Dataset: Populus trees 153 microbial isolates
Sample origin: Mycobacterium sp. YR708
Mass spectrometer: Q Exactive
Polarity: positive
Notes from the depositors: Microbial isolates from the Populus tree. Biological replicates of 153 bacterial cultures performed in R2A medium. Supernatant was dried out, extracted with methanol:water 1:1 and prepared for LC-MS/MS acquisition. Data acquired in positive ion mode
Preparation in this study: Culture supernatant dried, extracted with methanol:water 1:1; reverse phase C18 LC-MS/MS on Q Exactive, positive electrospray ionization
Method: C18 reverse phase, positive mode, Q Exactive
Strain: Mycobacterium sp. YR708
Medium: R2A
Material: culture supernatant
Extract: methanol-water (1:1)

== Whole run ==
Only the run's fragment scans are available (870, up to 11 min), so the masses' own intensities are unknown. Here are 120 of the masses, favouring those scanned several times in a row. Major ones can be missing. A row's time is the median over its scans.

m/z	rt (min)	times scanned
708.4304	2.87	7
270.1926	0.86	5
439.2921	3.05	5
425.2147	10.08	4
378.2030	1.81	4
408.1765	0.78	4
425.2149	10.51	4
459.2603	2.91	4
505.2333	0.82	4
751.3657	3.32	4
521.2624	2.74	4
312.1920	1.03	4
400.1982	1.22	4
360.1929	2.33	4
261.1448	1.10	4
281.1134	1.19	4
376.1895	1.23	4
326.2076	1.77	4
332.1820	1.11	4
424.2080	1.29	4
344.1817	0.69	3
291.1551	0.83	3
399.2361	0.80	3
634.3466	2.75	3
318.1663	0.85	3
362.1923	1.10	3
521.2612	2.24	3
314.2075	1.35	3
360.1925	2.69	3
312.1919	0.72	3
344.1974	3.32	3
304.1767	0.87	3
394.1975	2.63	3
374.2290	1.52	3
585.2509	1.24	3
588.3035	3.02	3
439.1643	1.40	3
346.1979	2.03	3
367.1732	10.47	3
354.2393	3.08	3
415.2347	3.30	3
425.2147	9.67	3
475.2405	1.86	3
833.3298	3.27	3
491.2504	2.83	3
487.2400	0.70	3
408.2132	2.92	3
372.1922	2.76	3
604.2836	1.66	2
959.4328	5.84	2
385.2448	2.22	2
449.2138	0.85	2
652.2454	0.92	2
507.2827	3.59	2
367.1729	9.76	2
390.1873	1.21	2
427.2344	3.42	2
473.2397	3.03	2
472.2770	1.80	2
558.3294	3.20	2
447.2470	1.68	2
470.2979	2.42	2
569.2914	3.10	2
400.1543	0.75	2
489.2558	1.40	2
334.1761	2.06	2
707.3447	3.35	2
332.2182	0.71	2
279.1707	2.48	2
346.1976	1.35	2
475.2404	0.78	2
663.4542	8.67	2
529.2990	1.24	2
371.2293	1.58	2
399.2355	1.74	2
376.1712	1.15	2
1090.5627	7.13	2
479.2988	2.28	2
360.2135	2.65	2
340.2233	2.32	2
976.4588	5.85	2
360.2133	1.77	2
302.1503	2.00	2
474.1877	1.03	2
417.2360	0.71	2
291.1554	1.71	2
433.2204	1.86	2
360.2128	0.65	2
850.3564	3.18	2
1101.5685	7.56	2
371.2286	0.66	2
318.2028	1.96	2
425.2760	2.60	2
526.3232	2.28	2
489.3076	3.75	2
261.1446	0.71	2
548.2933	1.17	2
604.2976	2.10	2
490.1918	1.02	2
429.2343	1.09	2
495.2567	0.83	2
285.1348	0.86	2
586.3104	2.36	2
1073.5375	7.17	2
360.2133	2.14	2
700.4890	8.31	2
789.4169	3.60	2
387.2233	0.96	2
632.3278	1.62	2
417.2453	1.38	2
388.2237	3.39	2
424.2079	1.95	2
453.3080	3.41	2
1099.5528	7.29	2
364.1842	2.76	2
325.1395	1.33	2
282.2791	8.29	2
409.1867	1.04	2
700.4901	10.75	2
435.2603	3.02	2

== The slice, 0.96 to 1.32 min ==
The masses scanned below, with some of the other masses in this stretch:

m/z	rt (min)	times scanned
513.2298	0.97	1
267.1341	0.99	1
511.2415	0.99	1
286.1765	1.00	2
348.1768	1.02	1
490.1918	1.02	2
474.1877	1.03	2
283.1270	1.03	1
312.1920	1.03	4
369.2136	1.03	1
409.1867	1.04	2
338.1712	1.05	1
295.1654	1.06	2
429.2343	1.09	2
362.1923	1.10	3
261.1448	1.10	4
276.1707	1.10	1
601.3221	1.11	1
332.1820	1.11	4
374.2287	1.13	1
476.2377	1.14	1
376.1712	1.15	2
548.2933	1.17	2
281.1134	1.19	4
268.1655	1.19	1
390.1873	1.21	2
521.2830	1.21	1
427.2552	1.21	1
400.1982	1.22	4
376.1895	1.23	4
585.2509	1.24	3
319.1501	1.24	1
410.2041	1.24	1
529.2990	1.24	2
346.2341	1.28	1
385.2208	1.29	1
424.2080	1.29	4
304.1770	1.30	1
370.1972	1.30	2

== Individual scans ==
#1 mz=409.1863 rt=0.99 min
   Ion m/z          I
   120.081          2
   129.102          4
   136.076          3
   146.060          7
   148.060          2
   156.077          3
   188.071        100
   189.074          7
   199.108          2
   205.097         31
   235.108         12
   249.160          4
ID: C22H25N4O4+; most likely C22H24N4O4 as [M+H]+. No structure assigned. Estimated probability 0.72. Likely class: Carboxylic acids and derivatives.
Peak assignments: 146.060: C9H8NO+ | 188.071: C11H10NO2+ | 205.097: C11H13N2O2+ | 235.108: C12H15N2O3+ | 249.160: C14H21N2O2+
Candidates for C22H24N4O4 [M+H]+, with the chance of each: NCC(=O)NC(Cc1ccccc1)C(=O)NC(Cc1c[nH]c2ccccc12)C(=O)O, p=0.33 | NC(Cc1ccccc1)C(=O)NCC(=O)NC(Cc1c[nH]c2ccccc12)C(=O)O, p=0.09 | not listed, p=0.58

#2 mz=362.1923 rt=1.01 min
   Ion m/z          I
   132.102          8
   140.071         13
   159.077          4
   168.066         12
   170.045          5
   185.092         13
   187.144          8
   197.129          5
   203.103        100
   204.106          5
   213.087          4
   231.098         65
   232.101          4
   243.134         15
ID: C15H28N3O7+; most likely C15H27N3O7 as [M+H]+. No structure assigned. Estimated probability 1.00.
Peak assignments: 132.102: C6H14NO2+ | 140.071: C7H10NO2+ | 168.066: C8H10NO3+ | 170.045: C7H8NO4+ | 185.092: C8H13N2O3+ | 187.144: C9H19N2O2+ | 197.129: C10H17N2O2+ | 203.103: C8H15N2O4+ | 231.098: C9H15N2O5+ | 243.134: C11H19N2O4+

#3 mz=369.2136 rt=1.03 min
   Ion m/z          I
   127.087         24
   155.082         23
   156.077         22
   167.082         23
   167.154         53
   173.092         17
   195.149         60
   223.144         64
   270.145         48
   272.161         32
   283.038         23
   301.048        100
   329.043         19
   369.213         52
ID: C17H29N4O5+; most likely C17H28N4O5 as [M+H]+. No structure assigned. Estimated probability 0.99.
Peak assignments: 127.087: C6H11N2O+ | 155.082: C7H11N2O2+ | 156.077: C6H10N3O2+ | 167.082: C8H11N2O2+ | 167.154: C10H19N2+ | 173.092: C7H13N2O3+ | 195.149: C11H19N2O+ | 223.144: C12H19N2O2+ | 270.145: C12H20N3O4+ | 272.161: C12H22N3O4+ | 369.213: precursor

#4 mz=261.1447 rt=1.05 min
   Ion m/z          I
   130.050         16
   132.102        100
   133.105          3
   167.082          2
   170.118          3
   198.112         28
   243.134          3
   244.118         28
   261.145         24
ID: The ion is C11H21N2O5+. Estimated probability 1.00. Likely class: Carboxylic acids and derivatives. May be an in-source fragment.
Peak assignments: 130.050: C5H8NO3+ | 132.102: C6H14NO2+ | 198.112: C10H16NO3+ | 244.118: C11H18NO5+ | 261.145: precursor

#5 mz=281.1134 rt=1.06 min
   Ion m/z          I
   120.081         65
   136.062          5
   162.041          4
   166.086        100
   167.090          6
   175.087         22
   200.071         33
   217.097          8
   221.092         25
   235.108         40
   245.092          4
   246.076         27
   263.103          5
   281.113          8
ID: Level 2: Asp-Phe | C13H16N2O5 | [M+H]+ | NC(CC(=O)O)C(O)=NC(Cc1ccccc1)C(=O)O. Class: Organic acids and derivatives > Carboxylic acids and derivatives.
Peak assignments: 166.086: C9H12NO2+ | 175.087: C10H11N2O+ | 200.071: C12H10NO2+ | 217.097: C12H13N2O2+ | 221.092: C11H13N2O3+ (*C(N)C(O)=NC(Cc1ccccc1)C(=O)O) | 235.108: C12H15N2O3+ | 245.092: C13H13N2O3+ | 246.076: C13H12NO4+ | 263.103: C13H15N2O4+ | 281.113: precursor

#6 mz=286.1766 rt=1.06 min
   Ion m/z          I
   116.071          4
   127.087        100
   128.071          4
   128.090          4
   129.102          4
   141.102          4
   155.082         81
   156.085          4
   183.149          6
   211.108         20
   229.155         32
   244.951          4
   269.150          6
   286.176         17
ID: C13H24N3O4+; most likely C13H23N3O4 as [M+H]+. No structure assigned. Estimated probability 0.97. Likely class: Polypeptides.
Peak assignments: 127.087: C6H11N2O+ | 155.082: C7H11N2O2+ | 183.149: C10H19N2O+ | 211.108: C10H15N2O3+ | 229.155: C11H21N2O3+ | 269.150: C13H21N2O4+ | 286.176: precursor
Candidates for C13H23N3O4 [M+H]+, with the chance of each: Gly-Pro-Ile, CCC(C)C(NC(=O)C1CCCN1C(=O)CN)C(=O)O, p=0.20 | Gly-Pro-Leu, CC(C)CC(NC(=O)C1CCCN1C(=O)CN)C(=O)O, p=0.17 | not listed, p=0.63

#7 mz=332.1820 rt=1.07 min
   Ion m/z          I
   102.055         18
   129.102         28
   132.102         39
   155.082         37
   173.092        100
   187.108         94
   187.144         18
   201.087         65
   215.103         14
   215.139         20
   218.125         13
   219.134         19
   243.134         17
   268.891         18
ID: C14H26N3O6+; most likely C14H25N3O6 as [M+H]+. No structure assigned. Estimated probability 0.99.
Peak assignments: 102.055: C4H8NO2+ | 132.102: C6H14NO2+ | 155.082: C7H11N2O2+ | 173.092: C7H13N2O3+ | 187.108: C8H15N2O3+ | 187.144: C9H19N2O2+ | 201.087: C8H13N2O4+ | 215.103: C9H15N2O4+ | 215.139: C10H19N2O3+ | 219.134: C9H19N2O4+ | 243.134: C11H19N2O4+

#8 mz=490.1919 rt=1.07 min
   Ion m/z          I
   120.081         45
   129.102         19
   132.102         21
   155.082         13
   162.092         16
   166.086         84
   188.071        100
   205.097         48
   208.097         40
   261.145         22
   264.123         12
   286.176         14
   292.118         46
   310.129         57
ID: C21H32NO12+; most likely C21H31NO12 as [M+H]+. No structure assigned. Estimated probability 0.97.
Peak assignments: 132.102: C6H14NO2+ | 162.092: C10H12NO+ | 166.086: C9H12NO2+ | 188.071: C11H10NO2+ | 208.097: C11H14NO3+ | 264.123: C14H18NO4+ | 292.118: C15H18NO5+ | 310.129: C15H20NO6+

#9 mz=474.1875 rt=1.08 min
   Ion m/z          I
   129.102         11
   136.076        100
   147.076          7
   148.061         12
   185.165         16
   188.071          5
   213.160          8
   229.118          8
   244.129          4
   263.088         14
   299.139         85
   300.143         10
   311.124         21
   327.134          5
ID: Tentatively Tyr-Tyr-Glu, NC(Cc1ccc(O)cc1)C(=O)NC(Cc1ccc(O)cc1)C(=O)NC(CCC(=O)O)C(=O)O or a related isomer (C23H27N3O8, [M+H]+). Estimated probability 0.53. Likely class: Polypeptides.
Peak assignments: 136.076: C8H10NO+ | 147.076: C5H11N2O3+ | 148.061: C5H10NO4+ | 185.165: C10H21N2O+ | 188.071: C11H10NO2+ | 213.160: C11H21N2O2+ | 229.118: C10H17N2O4+ | 263.088: C9H15N2O7+ | 299.139: C17H19N2O3+ | 311.124: C14H19N2O6+ | 327.134: C18H19N2O4+

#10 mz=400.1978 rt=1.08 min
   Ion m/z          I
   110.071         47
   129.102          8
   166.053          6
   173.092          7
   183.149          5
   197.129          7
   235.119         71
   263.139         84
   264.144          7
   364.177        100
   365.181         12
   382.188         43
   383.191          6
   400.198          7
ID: Tentatively NC(Cc1cnc[nH]1)C(=O)N1CCCC1C(=O)NC(Cc1ccccc1)C(=O)O or a related isomer (C20H25N5O4, [M+H]+). Estimated probability 0.63. Likely class: Polypeptides.
Peak assignments: 110.071: C5H8N3+ | 173.092: C7H13N2O3+ | 183.149: C10H19N2O+ | 197.129: C10H17N2O2+ | 235.119: C11H15N4O2+ | 263.139: C14H19N2O3+ | 364.177: C20H22N5O2+ | 382.188: C20H24N5O3+ | 400.198: precursor

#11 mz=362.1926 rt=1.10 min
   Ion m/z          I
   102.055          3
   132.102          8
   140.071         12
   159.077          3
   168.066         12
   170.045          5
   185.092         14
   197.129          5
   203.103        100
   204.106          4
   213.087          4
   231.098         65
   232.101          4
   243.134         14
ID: C15H28N3O7+; most likely C15H27N3O7 as [M+H]+. No structure assigned. Estimated probability 1.00.
Peak assignments: 132.102: C6H14NO2+ | 140.071: C7H10NO2+ | 168.066: C8H10NO3+ | 170.045: C7H8NO4+ | 185.092: C8H13N2O3+ | 197.129: C10H17N2O2+ | 203.103: C8H15N2O4+ | 213.087: C9H13N2O4+ | 231.098: C9H15N2O5+ | 243.134: C11H19N2O4+

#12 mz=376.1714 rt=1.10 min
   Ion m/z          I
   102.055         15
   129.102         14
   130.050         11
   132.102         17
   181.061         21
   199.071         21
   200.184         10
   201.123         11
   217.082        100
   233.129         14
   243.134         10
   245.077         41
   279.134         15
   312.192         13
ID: C15H26N3O8+; most likely C15H25N3O8 as [M+H]+. No structure assigned. Estimated probability 0.93.
Peak assignments: 102.055: C4H8NO2+ | 130.050: C5H8NO3+ | 132.102: C6H14NO2+ | 181.061: C8H9N2O3+ | 199.071: C8H11N2O4+ | 201.123: C9H17N2O3+ | 217.082: C8H13N2O5+ | 233.129: C13H17N2O2+ | 243.134: C11H19N2O4+ | 245.077: C9H13N2O6+ | 279.134: C14H19N2O4+

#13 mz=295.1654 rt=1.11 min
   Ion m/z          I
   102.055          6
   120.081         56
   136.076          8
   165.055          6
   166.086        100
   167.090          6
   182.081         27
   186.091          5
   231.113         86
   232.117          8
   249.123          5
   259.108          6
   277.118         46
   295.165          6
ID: C15H23N2O4+; most likely C15H22N2O4 as [M+H]+. No structure assigned. Estimated probability 0.97. Likely class: Carboxylic acids and derivatives.
Peak assignments: 102.055: C4H8NO2+ | 136.076: C8H10NO+ | 165.055: C9H9O3+ | 166.086: C9H12NO2+ | 182.081: C9H12NO3+ | 186.091: C12H12NO+ | 231.113: C13H15N2O2+ | 249.123: C13H17N2O3+ | 295.165: precursor

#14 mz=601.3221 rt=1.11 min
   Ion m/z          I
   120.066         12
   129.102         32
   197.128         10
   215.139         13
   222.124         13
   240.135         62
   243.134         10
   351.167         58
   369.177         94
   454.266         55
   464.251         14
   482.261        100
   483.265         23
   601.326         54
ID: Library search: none. No formula scored well.

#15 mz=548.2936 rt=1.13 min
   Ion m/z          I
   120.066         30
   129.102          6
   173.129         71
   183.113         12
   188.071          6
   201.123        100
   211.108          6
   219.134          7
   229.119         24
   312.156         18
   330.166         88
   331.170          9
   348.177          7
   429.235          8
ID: C23H42N5O10+; most likely C23H41N5O10 as [M+H]+. No structure assigned. Estimated probability 1.00. Likely class: Carboxylic acids and derivatives.
Peak assignments: 173.129: C8H17N2O2+ | 183.113: C9H15N2O2+ | 188.071: C11H10NO2+ | 201.123: C9H17N2O3+ | 211.108: C10H15N2O3+ | 219.134: C9H19N2O4+ | 229.119: C10H17N2O4+ | 312.156: C14H22N3O5+ | 330.166: C14H24N3O6+ | 348.177: C14H26N3O7+ | 429.235: C19H33N4O7+
Candidates for C23H41N5O10 [M+H]+, with the chance of each: CC(C)C(NC(=O)C(CCC(=O)O)NC(=O)C(NC(=O)C(N)C(C)O)C(C)C)C(=O)NC(C(=O)O)C(C)O (in silico), p=0.11 | not listed, p=0.89

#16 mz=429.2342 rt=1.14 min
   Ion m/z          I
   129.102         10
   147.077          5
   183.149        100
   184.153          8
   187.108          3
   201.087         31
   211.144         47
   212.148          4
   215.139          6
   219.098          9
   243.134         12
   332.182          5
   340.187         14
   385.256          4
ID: C19H33N4O7+; most likely C19H32N4O7 as [M+H]+. No structure assigned. Estimated probability 0.72.
Peak assignments: 147.077: C5H11N2O3+ | 183.149: C10H19N2O+ | 201.087: C8H13N2O4+ | 211.144: C11H19N2O2+ | 215.139: C10H19N2O3+ | 219.098: C8H15N2O5+ | 243.134: C11H19N2O4+ | 332.182: C14H26N3O6+ | 340.187: C16H26N3O5+

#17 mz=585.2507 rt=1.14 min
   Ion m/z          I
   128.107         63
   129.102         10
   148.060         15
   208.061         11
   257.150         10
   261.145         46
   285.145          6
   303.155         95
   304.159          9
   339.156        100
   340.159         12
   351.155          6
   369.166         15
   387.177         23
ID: C23H41N2O15+; most likely C23H40N2O15 as [M+H]+. No structure assigned. A better scan would help confirm this. Estimated probability 0.70.
Peak assignments: 128.107: C7H14NO+ | 148.060: C5H10NO4+ | 208.061: C10H10NO4+ | 257.150: C12H21N2O4+ | 261.145: C11H21N2O5+ | 285.145: C13H21N2O5+ | 303.155: C13H23N2O6+ | 387.177: C17H27N2O8+

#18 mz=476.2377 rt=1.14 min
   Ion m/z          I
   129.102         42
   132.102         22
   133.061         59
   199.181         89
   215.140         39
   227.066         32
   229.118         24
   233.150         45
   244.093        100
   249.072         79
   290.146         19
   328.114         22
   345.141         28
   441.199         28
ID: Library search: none. Tentative formulas, best first: C24H34N3O7+, score 0.10; C22H35N3NaO7+, score 0.08. Fragments with one fitting formula: 132.102 C6H14NO2+.

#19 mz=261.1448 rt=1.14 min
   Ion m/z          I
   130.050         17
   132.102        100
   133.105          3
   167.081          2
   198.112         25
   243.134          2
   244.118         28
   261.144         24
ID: The ion is C11H21N2O5+. Estimated probability 1.00. Likely class: Carboxylic acids and derivatives. May be an in-source fragment.
Peak assignments: 130.050: C5H8NO3+ | 132.102: C6H14NO2+ | 198.112: C10H16NO3+ | 244.118: C11H18NO5+ | 261.144: precursor

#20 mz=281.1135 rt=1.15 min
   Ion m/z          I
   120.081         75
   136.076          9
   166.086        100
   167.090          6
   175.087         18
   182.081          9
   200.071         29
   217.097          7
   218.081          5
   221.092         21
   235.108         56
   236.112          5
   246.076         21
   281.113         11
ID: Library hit: Asp-Phe; C13H16N2O5; [M+H]+; NC(CC(=O)O)C(O)=NC(Cc1ccccc1)C(=O)O. A positional isomer or stereoisomer could give the same spectrum. (Organic acids and derivatives > Carboxylic acids and derivatives).
Peak assignments: 166.086: C9H12NO2+ | 175.087: C10H11N2O+ | 200.071: C12H10NO2+ | 217.097: C12H13N2O2+ | 218.081: C12H12NO3+ | 221.092: C11H13N2O3+ (*C(N)C(O)=NC(Cc1ccccc1)C(=O)O) | 235.108: C12H15N2O3+ | 246.076: C13H12NO4+ | 281.113: precursor

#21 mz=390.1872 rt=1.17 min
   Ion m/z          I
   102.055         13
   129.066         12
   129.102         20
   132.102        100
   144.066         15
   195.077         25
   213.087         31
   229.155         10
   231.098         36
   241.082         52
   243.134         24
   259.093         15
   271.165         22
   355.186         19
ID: Tentatively Glu-Ile-Glu, CCC(C)C(NC(=O)C(N)CCC(=O)O)C(=O)NC(CCC(=O)O)C(=O)O or a related isomer (C16H27N3O8, [M+H]+). Estimated probability 0.50.
Peak assignments: 102.055: C4H8NO2+ | 129.066: C5H9N2O2+ | 132.102: C6H14NO2+ | 144.066: C6H10NO3+ | 195.077: C9H11N2O3+ | 213.087: C9H13N2O4+ | 229.155: C11H21N2O3+ | 231.098: C9H15N2O5+ | 241.082: C10H13N2O5+ | 243.134: C11H19N2O4+ | 259.093: C10H15N2O6+ | 271.165: C13H23N2O4+

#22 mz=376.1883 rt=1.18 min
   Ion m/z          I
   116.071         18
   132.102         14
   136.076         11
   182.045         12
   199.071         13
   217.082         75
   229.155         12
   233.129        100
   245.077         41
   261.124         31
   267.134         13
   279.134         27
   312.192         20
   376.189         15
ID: Ion formula probably C19H26N3O5+. A better scan would help confirm this. Estimated probability 0.56.
Peak assignments: 116.071: C5H10NO2+ | 132.102: C6H14NO2+ | 136.076: C8H10NO+ | 182.045: C8H8NO4+ | 199.071: C8H11N2O4+ | 217.082: C8H13N2O5+ | 229.155: C11H21N2O3+ | 233.129: C13H17N2O2+ | 261.124: C14H17N2O3+ | 267.134: C13H19N2O4+ | 279.134: C14H19N2O4+ | 376.189: precursor

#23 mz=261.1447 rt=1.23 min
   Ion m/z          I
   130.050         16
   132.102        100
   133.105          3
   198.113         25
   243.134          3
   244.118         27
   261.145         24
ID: The ion is C11H21N2O5+. Estimated probability 1.00. Likely class: Carboxylic acids and derivatives. May be an in-source fragment.
Peak assignments: 130.050: C5H8NO3+ | 132.102: C6H14NO2+ | 198.113: C10H16NO3+ | 244.118: C11H18NO5+ | 261.145: precursor

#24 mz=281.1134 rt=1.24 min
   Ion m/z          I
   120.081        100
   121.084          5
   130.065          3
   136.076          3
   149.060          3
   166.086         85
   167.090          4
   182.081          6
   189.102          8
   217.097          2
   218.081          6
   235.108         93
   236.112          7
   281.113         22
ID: C13H16N2O5, [M+H]+: Asp-Phe or an isomer (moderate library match). C(O)(=NC(Cc1ccccc1)C(=O)O)C(N)CC(=O)O. (Organic acids and derivatives > Carboxylic acids and derivatives).
Peak assignments: 130.065: C9H8N+ | 149.060: C9H9O2+ | 166.086: C9H12NO2+ | 217.097: C12H13N2O2+ | 235.108: C12H15N2O3+ | 281.113: precursor

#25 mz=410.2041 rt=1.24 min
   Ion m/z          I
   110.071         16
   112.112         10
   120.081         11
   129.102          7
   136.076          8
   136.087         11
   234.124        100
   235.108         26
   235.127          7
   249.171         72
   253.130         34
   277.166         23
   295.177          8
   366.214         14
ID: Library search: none. Tentative formulas, best first: C18H28N5O6+, score 0.18. Mass differences fit CO2 to 366.214. Fragments with one fitting formula: 136.087 C7H10N3+, 136.076 C8H10NO+, 112.112 C7H14N+, 110.071 C5H8N3+. Commonly read as 110.071 (histidine immonium), though other structures fit.

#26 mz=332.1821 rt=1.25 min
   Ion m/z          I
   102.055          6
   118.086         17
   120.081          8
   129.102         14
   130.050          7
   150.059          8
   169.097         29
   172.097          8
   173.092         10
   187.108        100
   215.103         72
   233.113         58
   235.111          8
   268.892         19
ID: C14H26N3O6+; most likely C14H25N3O6 as [M+H]+. No structure assigned. Estimated probability 0.97.
Peak assignments: 102.055: C4H8NO2+ | 118.086: C5H12NO2+ | 130.050: C5H8NO3+ | 169.097: C8H13N2O2+ | 172.097: C8H14NO3+ | 173.092: C7H13N2O3+ | 187.108: C8H15N2O3+ | 215.103: C9H15N2O4+ | 233.113: C9H17N2O5+

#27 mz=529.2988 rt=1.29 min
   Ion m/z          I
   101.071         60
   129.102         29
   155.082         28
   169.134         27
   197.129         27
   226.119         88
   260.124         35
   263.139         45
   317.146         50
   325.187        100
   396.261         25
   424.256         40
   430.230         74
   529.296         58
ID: C23H41N6O8+; most likely C23H40N6O8 as [M+H]+. No structure assigned. Estimated probability 0.90.
Peak assignments: 101.071: C4H9N2O+ | 155.082: C7H11N2O2+ | 169.134: C9H17N2O+ | 197.129: C10H17N2O2+ | 226.119: C10H16N3O3+ | 260.124: C10H18N3O5+ | 263.139: C14H19N2O3+ | 317.146: C12H21N4O6+ | 325.187: C15H25N4O4+ | 424.256: C20H34N5O5+ | 430.230: C18H32N5O7+ | 529.296: precursor

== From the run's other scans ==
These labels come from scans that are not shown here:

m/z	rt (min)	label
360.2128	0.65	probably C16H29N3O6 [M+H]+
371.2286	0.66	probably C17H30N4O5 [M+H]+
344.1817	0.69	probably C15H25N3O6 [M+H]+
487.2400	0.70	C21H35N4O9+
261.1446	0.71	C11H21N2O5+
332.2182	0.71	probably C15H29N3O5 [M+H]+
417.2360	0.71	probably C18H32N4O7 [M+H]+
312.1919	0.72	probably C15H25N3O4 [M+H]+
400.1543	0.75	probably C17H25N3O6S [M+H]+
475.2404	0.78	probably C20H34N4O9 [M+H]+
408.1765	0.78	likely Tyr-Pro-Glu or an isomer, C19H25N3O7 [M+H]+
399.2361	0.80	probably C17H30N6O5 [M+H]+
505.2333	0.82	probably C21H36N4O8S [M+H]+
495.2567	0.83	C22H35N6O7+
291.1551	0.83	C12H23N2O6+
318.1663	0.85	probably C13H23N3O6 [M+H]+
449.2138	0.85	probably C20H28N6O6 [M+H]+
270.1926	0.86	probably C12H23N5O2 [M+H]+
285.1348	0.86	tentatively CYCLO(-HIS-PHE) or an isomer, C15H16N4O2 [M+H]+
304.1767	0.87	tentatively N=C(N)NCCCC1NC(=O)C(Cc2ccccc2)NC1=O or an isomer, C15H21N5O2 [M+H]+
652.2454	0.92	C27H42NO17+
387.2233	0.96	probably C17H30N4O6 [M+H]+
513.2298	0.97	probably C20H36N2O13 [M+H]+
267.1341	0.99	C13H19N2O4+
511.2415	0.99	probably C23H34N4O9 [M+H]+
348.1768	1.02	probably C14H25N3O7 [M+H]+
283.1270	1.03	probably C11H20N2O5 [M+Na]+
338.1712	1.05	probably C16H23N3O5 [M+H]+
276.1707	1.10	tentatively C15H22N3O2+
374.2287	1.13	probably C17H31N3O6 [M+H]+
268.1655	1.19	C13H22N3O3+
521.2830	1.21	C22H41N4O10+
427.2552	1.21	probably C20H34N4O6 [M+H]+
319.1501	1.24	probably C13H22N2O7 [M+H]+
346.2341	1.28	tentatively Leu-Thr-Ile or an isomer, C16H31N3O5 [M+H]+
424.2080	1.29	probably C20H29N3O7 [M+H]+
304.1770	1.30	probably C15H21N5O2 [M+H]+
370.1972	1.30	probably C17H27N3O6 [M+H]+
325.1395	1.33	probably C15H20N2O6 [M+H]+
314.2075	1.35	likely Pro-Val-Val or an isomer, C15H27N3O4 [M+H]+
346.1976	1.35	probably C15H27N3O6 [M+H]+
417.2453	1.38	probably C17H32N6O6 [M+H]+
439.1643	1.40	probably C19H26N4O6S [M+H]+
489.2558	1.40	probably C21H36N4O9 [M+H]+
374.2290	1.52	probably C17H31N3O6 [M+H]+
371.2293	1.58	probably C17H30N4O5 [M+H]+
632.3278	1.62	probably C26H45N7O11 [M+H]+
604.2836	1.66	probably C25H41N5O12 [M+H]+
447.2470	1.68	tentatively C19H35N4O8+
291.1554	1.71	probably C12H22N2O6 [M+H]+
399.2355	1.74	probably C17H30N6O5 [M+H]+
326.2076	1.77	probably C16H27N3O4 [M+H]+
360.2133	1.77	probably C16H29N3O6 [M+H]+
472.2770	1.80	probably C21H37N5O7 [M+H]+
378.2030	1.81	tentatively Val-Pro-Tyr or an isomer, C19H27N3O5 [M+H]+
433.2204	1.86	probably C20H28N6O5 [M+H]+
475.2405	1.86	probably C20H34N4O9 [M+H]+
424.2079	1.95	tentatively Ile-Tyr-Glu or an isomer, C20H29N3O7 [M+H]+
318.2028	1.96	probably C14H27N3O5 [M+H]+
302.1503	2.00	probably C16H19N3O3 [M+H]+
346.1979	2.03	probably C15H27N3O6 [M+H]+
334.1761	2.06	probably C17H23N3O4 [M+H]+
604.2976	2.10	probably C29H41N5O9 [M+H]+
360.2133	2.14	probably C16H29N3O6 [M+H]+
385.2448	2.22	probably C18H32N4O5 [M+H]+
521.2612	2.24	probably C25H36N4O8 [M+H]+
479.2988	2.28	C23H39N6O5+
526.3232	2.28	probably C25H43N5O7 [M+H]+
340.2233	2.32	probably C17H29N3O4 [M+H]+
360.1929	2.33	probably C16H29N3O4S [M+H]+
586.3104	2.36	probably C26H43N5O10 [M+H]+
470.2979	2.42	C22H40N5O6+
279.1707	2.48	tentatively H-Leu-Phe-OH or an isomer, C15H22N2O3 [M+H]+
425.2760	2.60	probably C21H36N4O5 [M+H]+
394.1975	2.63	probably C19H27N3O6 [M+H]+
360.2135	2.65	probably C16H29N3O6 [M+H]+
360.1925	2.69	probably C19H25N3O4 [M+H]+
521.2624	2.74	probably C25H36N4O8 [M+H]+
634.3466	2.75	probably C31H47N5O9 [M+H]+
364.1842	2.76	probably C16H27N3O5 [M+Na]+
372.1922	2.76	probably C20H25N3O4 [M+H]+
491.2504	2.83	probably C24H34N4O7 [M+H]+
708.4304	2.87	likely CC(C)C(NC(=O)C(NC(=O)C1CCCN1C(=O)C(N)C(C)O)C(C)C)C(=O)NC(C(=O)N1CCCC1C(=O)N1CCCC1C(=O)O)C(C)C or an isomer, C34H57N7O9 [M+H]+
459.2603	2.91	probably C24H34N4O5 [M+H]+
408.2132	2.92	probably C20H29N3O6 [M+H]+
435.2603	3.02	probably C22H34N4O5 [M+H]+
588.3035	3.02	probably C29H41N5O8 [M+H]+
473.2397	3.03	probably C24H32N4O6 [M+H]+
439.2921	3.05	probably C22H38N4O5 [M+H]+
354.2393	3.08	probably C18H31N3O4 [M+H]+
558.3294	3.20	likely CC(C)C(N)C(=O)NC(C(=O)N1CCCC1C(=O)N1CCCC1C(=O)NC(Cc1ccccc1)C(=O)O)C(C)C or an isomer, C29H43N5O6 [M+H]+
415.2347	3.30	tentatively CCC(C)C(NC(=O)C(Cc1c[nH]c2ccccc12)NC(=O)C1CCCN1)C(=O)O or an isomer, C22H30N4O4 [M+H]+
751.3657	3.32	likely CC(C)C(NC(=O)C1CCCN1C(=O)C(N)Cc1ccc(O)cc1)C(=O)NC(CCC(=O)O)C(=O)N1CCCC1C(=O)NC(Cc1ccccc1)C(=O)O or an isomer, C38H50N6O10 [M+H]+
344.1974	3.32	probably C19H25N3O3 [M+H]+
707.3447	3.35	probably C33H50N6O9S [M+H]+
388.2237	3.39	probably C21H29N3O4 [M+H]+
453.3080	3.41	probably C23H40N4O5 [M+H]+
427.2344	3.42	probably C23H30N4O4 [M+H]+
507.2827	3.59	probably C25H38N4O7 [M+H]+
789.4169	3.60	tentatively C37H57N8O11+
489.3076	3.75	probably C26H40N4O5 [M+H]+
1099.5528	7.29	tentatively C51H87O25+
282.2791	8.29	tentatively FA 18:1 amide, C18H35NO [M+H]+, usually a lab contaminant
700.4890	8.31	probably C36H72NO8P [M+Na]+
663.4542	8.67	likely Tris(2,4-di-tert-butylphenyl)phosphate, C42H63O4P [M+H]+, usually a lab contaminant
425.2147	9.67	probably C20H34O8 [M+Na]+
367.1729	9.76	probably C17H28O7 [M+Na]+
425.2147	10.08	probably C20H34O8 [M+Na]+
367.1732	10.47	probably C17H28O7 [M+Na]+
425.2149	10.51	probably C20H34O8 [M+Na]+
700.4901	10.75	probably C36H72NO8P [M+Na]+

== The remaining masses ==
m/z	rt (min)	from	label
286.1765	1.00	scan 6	probably C13H23N3O4 [M+H]+
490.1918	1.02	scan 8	probably C21H31NO12 [M+H]+
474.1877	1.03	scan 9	tentatively Tyr-Tyr-Glu or an isomer, C23H27N3O8 [M+H]+
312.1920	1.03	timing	probably [M+NH4]+ of the molecule that gives 295.1654 (C15H22N2O4)
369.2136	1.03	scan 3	probably C17H28N4O5 [M+H]+
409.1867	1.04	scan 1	probably C22H24N4O4 [M+H]+
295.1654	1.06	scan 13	probably C15H22N2O4 [M+H]+
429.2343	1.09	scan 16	probably C19H32N4O7 [M+H]+
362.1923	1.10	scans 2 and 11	probably C15H27N3O7 [M+H]+
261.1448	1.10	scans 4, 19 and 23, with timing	probably [M+H]+ of the molecule that gives 283.1270 (C11H20N2O5)
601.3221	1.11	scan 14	no label
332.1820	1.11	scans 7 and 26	probably C14H25N3O6 [M+H]+
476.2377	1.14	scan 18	no label
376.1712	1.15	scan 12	probably C15H25N3O8 [M+H]+
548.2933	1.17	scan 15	probably C23H41N5O10 [M+H]+
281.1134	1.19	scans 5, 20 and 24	putatively Asp-Phe, C13H16N2O5 [M+H]+
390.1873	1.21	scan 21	tentatively Glu-Ile-Glu or an isomer, C16H27N3O8 [M+H]+
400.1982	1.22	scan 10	tentatively NC(Cc1cnc[nH]1)C(=O)N1CCCC1C(=O)NC(Cc1ccccc1)C(=O)O or an isomer, C20H25N5O4 [M+H]+
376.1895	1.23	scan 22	tentatively C19H26N3O5+
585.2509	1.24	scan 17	probably C23H40N2O15 [M+H]+
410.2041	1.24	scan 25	no label
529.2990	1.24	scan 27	probably C23H40N6O8 [M+H]+
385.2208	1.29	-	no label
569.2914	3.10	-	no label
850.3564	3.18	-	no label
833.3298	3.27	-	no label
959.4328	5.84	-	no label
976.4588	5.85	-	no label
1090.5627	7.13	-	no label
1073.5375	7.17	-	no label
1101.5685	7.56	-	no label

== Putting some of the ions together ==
- At 1.03 min, 2 masses probably come from one molecule, C11H20N2O5: 283.1270 [M+Na]+ and 261.1448 [M+H]+.
- At 1.06 min, 2 masses probably come from one molecule, C15H22N2O4: 295.1654 [M+H]+ and 312.1920 [M+NH4]+.